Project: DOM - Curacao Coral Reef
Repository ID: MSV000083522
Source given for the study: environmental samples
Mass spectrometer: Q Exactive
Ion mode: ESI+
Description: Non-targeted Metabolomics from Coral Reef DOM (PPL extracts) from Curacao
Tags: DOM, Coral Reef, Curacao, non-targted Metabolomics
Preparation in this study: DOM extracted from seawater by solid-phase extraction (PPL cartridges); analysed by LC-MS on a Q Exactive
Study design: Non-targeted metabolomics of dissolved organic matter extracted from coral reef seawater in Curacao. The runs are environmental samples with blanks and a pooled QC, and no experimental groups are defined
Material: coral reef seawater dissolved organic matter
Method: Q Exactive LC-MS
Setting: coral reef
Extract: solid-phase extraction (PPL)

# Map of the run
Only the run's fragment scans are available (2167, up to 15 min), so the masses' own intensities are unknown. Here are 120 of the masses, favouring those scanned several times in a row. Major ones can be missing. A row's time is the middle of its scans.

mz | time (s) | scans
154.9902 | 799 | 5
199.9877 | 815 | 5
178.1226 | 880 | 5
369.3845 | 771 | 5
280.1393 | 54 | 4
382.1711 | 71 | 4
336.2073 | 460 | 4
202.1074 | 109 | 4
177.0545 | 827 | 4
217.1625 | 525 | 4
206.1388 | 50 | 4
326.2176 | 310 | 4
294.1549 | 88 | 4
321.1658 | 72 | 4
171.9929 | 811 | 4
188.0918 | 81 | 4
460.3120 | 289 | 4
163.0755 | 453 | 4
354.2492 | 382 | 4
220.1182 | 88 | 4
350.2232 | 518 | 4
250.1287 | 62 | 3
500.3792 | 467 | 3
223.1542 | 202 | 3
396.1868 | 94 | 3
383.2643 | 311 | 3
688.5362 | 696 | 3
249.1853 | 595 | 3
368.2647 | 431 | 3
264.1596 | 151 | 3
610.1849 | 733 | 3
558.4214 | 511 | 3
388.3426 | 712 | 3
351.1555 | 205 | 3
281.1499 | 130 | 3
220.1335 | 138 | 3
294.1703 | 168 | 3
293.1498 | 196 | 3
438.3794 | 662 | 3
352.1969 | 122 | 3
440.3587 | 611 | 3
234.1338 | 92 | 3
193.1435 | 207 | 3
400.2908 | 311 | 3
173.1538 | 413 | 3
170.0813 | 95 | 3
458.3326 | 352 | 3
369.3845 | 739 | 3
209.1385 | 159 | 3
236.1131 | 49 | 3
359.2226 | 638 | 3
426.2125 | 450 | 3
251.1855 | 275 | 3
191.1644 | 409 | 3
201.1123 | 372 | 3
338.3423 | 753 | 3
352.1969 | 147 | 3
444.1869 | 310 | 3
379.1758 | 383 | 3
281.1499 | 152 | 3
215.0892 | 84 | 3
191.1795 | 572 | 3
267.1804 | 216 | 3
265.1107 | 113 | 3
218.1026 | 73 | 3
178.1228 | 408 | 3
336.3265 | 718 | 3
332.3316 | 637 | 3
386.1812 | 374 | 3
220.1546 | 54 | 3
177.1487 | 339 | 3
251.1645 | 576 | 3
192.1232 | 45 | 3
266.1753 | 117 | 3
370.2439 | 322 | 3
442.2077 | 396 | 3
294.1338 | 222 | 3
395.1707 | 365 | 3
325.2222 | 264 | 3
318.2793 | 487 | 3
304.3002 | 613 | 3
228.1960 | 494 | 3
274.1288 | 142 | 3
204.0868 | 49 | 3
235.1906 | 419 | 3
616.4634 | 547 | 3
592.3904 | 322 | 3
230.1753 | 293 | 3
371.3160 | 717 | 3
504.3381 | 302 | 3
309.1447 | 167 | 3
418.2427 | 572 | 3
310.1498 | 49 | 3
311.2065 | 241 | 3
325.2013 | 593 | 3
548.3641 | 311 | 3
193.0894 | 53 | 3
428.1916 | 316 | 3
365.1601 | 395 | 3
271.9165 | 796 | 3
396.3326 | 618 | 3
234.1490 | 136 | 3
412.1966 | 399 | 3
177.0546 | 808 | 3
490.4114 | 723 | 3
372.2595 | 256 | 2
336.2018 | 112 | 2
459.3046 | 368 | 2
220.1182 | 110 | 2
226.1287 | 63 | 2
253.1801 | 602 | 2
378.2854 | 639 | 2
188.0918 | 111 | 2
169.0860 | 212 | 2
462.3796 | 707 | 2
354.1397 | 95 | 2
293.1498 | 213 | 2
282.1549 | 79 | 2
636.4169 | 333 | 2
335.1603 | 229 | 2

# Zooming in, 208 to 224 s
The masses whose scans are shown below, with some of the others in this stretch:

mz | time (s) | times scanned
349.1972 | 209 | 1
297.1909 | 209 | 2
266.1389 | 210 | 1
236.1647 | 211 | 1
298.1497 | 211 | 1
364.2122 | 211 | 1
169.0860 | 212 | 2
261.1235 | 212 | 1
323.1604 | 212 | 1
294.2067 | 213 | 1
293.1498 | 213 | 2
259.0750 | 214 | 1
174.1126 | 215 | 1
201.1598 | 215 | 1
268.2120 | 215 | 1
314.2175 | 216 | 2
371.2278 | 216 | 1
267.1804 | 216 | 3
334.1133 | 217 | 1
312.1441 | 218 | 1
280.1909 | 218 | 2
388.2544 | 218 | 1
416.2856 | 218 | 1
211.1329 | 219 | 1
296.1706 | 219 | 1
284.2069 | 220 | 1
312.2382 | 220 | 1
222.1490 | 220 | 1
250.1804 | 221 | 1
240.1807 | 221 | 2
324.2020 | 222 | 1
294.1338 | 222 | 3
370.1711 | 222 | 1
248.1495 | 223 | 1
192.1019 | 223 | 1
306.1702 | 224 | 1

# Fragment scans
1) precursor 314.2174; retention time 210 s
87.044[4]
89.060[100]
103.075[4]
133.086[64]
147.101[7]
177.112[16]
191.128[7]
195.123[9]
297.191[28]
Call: Likely formula C13H28O7 ([M+NH4]+, ion C13H32NO7+).
Peak formulas, by exact mass: 297.191: C13H29O7+ (NH3 lost); 195.123: C8H19O5+; 147.101: C7H15O3+; 133.086: C6H13O3+; 103.075: C5H11O2+; 89.060: C4H9O2+; 87.044: C4H7O2+

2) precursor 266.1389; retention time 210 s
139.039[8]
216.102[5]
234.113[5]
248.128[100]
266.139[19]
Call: Composition C14H20NO4+; not identified further.
Peak formulas, by exact mass: 266.139: C14H20NO4+ (precursor); 248.128: C14H18NO3+ (H2O lost); 234.113: C13H16NO3+ (CH4O lost); 216.102: C13H14NO2+; 139.039: C7H7O3+

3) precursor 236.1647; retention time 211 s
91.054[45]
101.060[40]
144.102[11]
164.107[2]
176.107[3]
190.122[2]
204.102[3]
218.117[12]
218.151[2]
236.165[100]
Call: Composition C14H22NO2+; not identified further.
Structure candidates, most likely first: benzyl-(4-methoxy-4-oxobutyl)-dimethylazanium, COC(=O)CCC[N+](C)(C)Cc1ccccc1 as [M]+ 24%; 5-(1-phenylpropan-2-ylamino)pentanoic acid, CC(Cc1ccccc1)NCCCCC(=O)O as [M+H]+ 5%; not listed 71%
Peak formulas, by exact mass: 236.165: C14H22NO2+ (precursor); 190.122: C12H16NO+ (C2H6O lost); 176.107: C11H14NO+ (C3H8O lost); 164.107: C10H14NO+ (C4H8O lost); 144.102: C7H14NO2+ (C7H8 lost); 101.060: C5H9O2+; 91.054: C7H7+

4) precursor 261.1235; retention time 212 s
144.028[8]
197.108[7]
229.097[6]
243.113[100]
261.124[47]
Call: Composition C14H17N2O3+; not identified further.
Peak formulas, by exact mass: 261.124: C14H17N2O3+ (precursor); 243.113: C14H15N2O2+ (H2O lost); 229.097: C13H13N2O2+ (CH4O lost); 197.108: C13H13N2+ (CH2O2 + H2O lost)

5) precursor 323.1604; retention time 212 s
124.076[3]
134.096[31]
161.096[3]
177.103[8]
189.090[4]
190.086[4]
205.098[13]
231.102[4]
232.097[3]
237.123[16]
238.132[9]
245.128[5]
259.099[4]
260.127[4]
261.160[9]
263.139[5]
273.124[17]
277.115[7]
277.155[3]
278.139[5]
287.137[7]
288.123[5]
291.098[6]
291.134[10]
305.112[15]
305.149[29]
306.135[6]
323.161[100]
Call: Composition C16H23N2O5+; not identified further.
Peak formulas, by exact mass: 323.161: C16H23N2O5+ (precursor); 305.149: C16H21N2O4+ (H2O lost); 291.134: C15H19N2O4+ (CH4O lost); 288.123: C16H18NO4+ (H2O + NH3 lost); 278.139: C15H20NO4+ (CH3NO lost); 277.155: C15H21N2O3+ (CH2O2 lost); 273.124: C15H17N2O3+; 263.139: C14H19N2O3+ (C2H4O2 lost); 261.160: C15H21N2O2+ (CH2O3 lost); 260.127: C15H18NO3+ (CH5NO2 lost); 245.128: C14H17N2O2+ (C2H6O3 lost); 238.132: C12H18N2O3+•; 237.123: C12H17N2O3+ (C4H6O2 lost); 232.097: C13H14NO3+ (C3H9NO2 lost); 231.102: C14H15O3+ (C2H8N2O2 lost); 205.098: C11H13N2O2+; 190.086: C11H12NO2+; 189.090: C12H13O2+; 177.103: C10H13N2O+; 161.096: C11H13O+; 134.096: C9H12N+; 124.076: C7H10NO+

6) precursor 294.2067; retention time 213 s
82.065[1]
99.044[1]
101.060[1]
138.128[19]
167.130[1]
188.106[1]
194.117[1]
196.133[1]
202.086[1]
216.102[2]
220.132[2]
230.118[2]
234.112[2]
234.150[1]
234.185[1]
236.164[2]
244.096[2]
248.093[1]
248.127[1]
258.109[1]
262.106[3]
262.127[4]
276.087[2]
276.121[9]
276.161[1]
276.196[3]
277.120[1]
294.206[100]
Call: Composition C17H28NO3+; not identified further.
Peak formulas, by exact mass: 294.206: C17H28NO3+ (precursor); 276.196: C17H26NO2+ (H2O lost); 236.164: C14H22NO2+ (C3H6O lost); 234.185: C15H24NO+ (C2H4O2 lost); 234.150: C14H20NO2+ (C3H8O lost); 220.132: C13H18NO2+ (C4H10O lost); 196.133: C11H18NO2+ (C6H10O lost); 194.117: C11H16NO2+; 138.128: C9H16N+; 101.060: C5H9O2+; 99.044: C5H7O2+; 82.065: C5H8N+

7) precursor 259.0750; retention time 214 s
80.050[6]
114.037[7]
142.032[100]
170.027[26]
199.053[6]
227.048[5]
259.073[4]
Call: Likely formula C10H14N2O4S ([M+H]+, ion C10H15N2O4S+).
Peak formulas, by exact mass: 259.073: C10H15N2O4S+ (precursor); 227.048: C9H11N2O3S+ (CH4O lost); 199.053: C8H11N2O2S+ (C2H4O2 lost); 170.027: C7H8NO2S+ (C3H7NO2 lost); 142.032: C6H8NOS+; 114.037: C5H8NS+; 80.050: C5H6N+

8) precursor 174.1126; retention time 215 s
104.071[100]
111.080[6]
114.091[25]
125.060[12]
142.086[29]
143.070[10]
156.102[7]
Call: Likely formula C8H15NO3 ([M+H]+, ion C8H16NO3+).
Peak formulas, by exact mass: 156.102: C8H14NO2+ (H2O lost); 143.070: C7H11O3+ (CH5N lost); 142.086: C7H12NO2+ (CH4O lost); 125.060: C7H9O2+; 114.091: C6H12NO+ (C2H4O2 lost); 111.080: C7H11O+ (CH5NO2 lost); 104.071: C4H10NO2+ (C4H6O lost)

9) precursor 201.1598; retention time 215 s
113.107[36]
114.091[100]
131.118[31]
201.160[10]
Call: Likely formula C10H20N2O2 ([M+H]+, ion C10H21N2O2+).
Peak formulas, by exact mass: 201.160: C10H21N2O2+ (precursor); 131.118: C6H15N2O+ (C4H6O lost); 114.091: C6H12NO+ (C4H9NO lost); 113.107: C6H13N2+ (C4H8O2 lost)

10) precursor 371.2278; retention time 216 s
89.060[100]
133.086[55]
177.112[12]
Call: Composition C16H35O9+; not identified further.
Peak formulas, by exact mass: 177.112: C8H17O4+; 133.086: C6H13O3+; 89.060: C4H9O2+

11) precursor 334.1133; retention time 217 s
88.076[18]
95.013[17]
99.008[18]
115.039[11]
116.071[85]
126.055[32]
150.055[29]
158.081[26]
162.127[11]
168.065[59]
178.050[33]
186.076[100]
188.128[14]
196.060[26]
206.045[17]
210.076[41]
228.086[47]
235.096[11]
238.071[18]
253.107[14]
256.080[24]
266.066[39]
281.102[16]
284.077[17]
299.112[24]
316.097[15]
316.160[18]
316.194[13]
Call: Likely formula C13H19NO9 ([M+H]+, ion C13H20NO9+).
Peak formulas, by exact mass: 284.077: C12H14NO7+; 266.066: C12H12NO6+; 238.071: C11H12NO5+; 228.086: C10H14NO5+; 210.076: C10H12NO4+; 206.045: C10H8NO4+; 196.060: C9H10NO4+; 188.128: C9H18NO3+; 186.076: C8H12NO4+; 178.050: C9H8NO3+; 168.065: C8H10NO3+; 158.081: C7H12NO3+; 150.055: C8H8NO2+; 126.055: C6H8NO2+; 116.071: C5H10NO2+; 115.039: C5H7O3+; 99.008: C4H3O3+; 95.013: C5H3O2+; 88.076: C4H10NO+

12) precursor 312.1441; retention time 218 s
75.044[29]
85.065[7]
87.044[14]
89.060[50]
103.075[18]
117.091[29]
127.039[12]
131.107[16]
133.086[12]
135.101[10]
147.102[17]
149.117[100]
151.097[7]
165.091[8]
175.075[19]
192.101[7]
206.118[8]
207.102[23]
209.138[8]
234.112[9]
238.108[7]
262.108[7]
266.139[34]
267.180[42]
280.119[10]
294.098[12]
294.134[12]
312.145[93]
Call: Likely formula C15H21NO6 ([M+H]+, ion C15H22NO6+).
Peak formulas, by exact mass: 312.145: C15H22NO6+ (precursor); 294.134: C15H20NO5+ (H2O lost); 280.119: C14H18NO5+ (CH4O lost); 266.139: C14H20NO4+ (CH2O2 lost); 262.108: C14H16NO4+; 238.108: C12H16NO4+ (C3H6O2 lost); 234.112: C13H16NO3+ (C2H6O3 lost); 207.102: C12H15O3+; 206.118: C12H16NO2+; 192.101: C11H14NO2+; 175.075: C11H11O2+; 165.091: C10H13O2+; 151.097: C6H15O4+; 149.117: C7H17O3+; 147.102: C7H15O3+; 135.101: C6H15O3+; 133.086: C6H13O3+; 131.107: C7H15O2+; 127.039: C6H7O3+; 117.091: C6H13O2+; 103.075: C5H11O2+; 89.060: C4H9O2+; 87.044: C4H7O2+; 85.065: C5H9O+; 75.044: C3H7O2+

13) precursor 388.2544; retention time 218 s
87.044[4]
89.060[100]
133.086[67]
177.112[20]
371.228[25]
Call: [M+NH4]+ of C16H34O9: Octaethylene glycol, OCCOCCOCCOCCOCCOCCOCCOCCO.
Structure candidates for C16H34O9 [M+NH4]+, most likely first: Octaethylene glycol, OCCOCCOCCOCCOCCOCCOCCOCCO 91%; not listed 9%
Peak formulas, by exact mass: 371.228: C16H35O9+ (NH3 lost); 177.112: C8H17O4+ from *CCOCCOCCOCCO; 133.086: C6H13O3+ from *CCOCCOCCO; 89.060: C4H9O2+ from *CCOCCO; 87.044: C4H7O2+

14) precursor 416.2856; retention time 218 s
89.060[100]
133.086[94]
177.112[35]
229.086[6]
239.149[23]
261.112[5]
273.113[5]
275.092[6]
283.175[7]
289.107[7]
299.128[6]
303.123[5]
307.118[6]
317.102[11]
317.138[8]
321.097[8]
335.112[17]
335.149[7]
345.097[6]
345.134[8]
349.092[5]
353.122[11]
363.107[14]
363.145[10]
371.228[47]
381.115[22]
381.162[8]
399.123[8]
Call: Likely formula C18H38O9 ([M+NH4]+, ion C18H42NO9+).
Peak formulas, by exact mass: 371.228: C16H35O9+ (C2H7N lost); 283.175: C12H27O7+; 239.149: C10H23O6+; 177.112: C8H17O4+; 133.086: C6H13O3+; 89.060: C4H9O2+

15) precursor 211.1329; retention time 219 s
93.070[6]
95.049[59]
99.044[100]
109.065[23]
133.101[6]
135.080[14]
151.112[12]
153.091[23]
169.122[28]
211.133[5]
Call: Composition C12H19O3+; not identified further.
Peak formulas, by exact mass: 211.133: C12H19O3+ (precursor); 169.122: C10H17O2+ (C2H2O lost); 153.091: C9H13O2+ (C3H6O lost); 151.112: C10H15O+ (C2H4O2 lost); 135.080: C9H11O+ (C3H8O2 lost); 133.101: C10H13+ (C2H6O3 lost); 109.065: C7H9O+; 99.044: C5H7O2+; 95.049: C6H7O+; 93.070: C7H9+

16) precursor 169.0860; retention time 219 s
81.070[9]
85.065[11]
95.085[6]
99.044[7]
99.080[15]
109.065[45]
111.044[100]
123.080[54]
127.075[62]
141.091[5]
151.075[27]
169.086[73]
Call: Likely formula C9H12O3 ([M+H]+, ion C9H13O3+).
Structure candidates for C9H12O3 [M+H]+, most likely first: 3-methyl-2-(3-oxobutyl)-2H-furan-5-one, CC(=O)CCC1OC(=O)C=C1C 22%; 3,5-dimethyl-5-(2-oxopropyl)furan-2-one, CC(=O)CC1(C)C=C(C)C(=O)O1 4%; 8-oxaspiro[4.5]decane-7,9-dione, O=C1CC2(CCCC2)CC(=O)O1 3%; not listed 71%
Peak formulas, by exact mass: 169.086: C9H13O3+ (precursor); 151.075: C9H11O2+ (H2O lost); 141.091: C8H13O2+ (CO lost); 127.075: C7H11O2+ (C2H2O lost); 123.080: C8H11O+ (CH2O2 lost); 111.044: C6H7O2+ (C3H6O lost); 109.065: C7H9O+ (C2H4O2 lost); 99.080: C6H11O+ (C3H2O2 lost); 99.044: C5H7O2+ (C4H6O lost); 95.085: C7H11+ (C2H2O3 lost); 85.065: C5H9O+ (C4H4O2 lost); 81.070: C6H9+ (C3H4O3 lost)

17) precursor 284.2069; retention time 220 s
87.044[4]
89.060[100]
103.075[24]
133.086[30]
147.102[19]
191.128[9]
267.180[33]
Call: Likely formula C12H26O6 ([M+NH4]+, ion C12H30NO6+). Likely class: Organooxygen compounds.
Structure candidates for C12H26O6 [M+NH4]+, most likely first: CC(CO)OCC(C)OCCOCCOCCO (in silico) 5%; CC(O)COC(C)COCCOCCOCCO (in silico) 5%; COCCOCCOCCOCCOC(C)CO 3%; not listed 87%
Peak formulas, by exact mass: 267.180: C12H27O6+ (NH3 lost); 191.128: C9H19O4+; 147.102: C7H15O3+; 133.086: C6H13O3+; 103.075: C5H11O2+; 89.060: C4H9O2+; 87.044: C4H7O2+

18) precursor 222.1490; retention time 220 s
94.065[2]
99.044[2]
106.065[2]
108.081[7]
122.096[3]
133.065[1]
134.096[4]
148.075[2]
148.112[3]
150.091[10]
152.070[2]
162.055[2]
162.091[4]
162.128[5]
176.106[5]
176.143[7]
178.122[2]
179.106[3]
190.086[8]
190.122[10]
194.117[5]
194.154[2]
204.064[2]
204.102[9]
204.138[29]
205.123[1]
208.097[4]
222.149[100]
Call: Composition C13H20NO2+; not identified further.
Peak formulas, by exact mass: 222.149: C13H20NO2+ (precursor); 205.123: C13H17O2+ (NH3 lost); 204.138: C13H18NO+ (H2O lost); 194.154: C12H20NO+ (CO lost); 194.117: C11H16NO2+ (C2H4 lost); 190.122: C12H16NO+ (CH4O lost); 179.106: C11H15O2+ (C2H5N lost); 178.122: C11H16NO+ (C2H4O lost); 176.143: C12H18N+ (CH2O2 lost); 176.106: C11H14NO+ (C2H6O lost); 162.128: C11H16N+ (C2H4O2 lost); 162.091: C10H12NO+ (C3H8O lost); 152.070: C8H10NO2+ (C5H10 lost); 150.091: C9H12NO+ (C4H8O lost); 148.112: C10H14N+ (C3H6O2 lost); 148.075: C9H10NO+ (C4H10O lost); 134.096: C9H12N+ (C4H8O2 lost); 133.065: C9H9O+ (C4H11NO lost); 122.096: C8H12N+; 108.081: C7H10N+; 106.065: C7H8N+; 99.044: C5H7O2+; 94.065: C6H8N+

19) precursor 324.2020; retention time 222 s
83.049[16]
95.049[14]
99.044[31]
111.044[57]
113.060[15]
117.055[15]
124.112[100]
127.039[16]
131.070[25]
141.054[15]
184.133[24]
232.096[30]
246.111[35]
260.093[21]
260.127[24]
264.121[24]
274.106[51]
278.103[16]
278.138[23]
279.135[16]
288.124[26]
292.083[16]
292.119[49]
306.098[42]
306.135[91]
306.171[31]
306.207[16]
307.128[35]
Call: Best ion formula, uncertain: C14H30NO7+. Another ion of the same compound would help confirm this.

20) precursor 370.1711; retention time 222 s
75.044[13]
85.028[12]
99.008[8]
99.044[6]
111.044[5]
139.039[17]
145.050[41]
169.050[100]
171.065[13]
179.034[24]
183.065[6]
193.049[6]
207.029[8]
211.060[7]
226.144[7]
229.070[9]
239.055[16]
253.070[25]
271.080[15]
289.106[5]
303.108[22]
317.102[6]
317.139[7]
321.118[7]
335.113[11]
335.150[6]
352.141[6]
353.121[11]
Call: Likely formula C14H24O10 ([M+NH4]+, ion C14H28NO10+).
Peak formulas, by exact mass: 321.118: C13H21O9+; 303.108: C13H19O8+; 253.070: C12H13O6+; 239.055: C11H11O6+; 226.144: C12H20NO3+; 193.049: C10H9O4+; 183.065: C9H11O4+; 179.034: C9H7O4+; 171.065: C8H11O4+; 169.050: C8H9O4+; 145.050: C6H9O4+; 139.039: C7H7O3+; 111.044: C6H7O2+; 99.044: C5H7O2+; 99.008: C4H3O3+; 85.028: C4H5O2+; 75.044: C3H7O2+

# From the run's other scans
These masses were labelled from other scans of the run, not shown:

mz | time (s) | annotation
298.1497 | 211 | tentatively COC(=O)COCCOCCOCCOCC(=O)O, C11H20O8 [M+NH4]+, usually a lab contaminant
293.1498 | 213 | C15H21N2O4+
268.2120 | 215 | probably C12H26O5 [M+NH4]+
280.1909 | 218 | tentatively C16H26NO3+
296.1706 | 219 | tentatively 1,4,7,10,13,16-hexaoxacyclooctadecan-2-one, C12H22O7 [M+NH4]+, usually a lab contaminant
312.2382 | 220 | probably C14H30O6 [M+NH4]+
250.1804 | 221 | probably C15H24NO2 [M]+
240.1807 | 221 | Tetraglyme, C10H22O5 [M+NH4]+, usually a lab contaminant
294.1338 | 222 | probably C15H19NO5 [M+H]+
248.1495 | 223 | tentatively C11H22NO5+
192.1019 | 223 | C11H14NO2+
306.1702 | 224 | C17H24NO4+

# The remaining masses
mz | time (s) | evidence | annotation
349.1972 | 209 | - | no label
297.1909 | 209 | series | likely an ethoxylated polymer, one of a series 44.026 Da apart in neutral mass
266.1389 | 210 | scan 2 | C14H20NO4+
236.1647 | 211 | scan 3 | C14H22NO2+
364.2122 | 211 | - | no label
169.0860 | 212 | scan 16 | probably C9H12O3 [M+H]+
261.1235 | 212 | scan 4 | C14H17N2O3+
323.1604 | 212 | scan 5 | C16H23N2O5+
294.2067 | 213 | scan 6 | C17H28NO3+
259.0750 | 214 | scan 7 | probably C10H14N2O4S [M+H]+
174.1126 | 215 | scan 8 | probably C8H15NO3 [M+H]+
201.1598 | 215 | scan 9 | probably C10H20N2O2 [M+H]+
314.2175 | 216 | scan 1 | probably C13H28O7 [M+NH4]+, in a PEG-type series, so probably a contaminant
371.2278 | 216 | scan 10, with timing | probably [M+H]+ of the molecule that gives 388.2544 (Octaethylene glycol), usually a lab contaminant
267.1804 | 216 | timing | probably [M+H]+ of the molecule that gives 284.2069 (C12H26O6), in a PEG-type series, so probably a contaminant
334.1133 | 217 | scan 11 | probably C13H19NO9 [M+H]+
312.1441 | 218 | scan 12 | probably C15H21NO6 [M+H]+
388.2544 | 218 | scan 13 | Octaethylene glycol, C16H34O9 [M+NH4]+, usually a lab contaminant
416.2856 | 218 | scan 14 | probably C18H38O9 [M+NH4]+, in a PEG-type series, so probably a contaminant
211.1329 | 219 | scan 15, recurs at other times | C12H19O3+ (perhaps background, or a peak's tail)
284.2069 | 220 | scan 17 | probably C12H26O6 [M+NH4]+, in a PEG-type series, so probably a contaminant
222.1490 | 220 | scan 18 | C13H20NO2+
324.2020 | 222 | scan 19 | tentatively C14H30NO7+
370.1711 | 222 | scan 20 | probably C14H24O10 [M+NH4]+

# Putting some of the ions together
- At 218 s, 2 masses probably come from one molecule, Octaethylene glycol (C16H34O9), usually a lab contaminant: 388.2544 [M+NH4]+ and 371.2278 [M+H]+.
- At 220 s, 2 masses probably come from one molecule, C12H26O6, in a PEG-type series, so probably a contaminant: 284.2069 [M+NH4]+ and 267.1804 [M+H]+.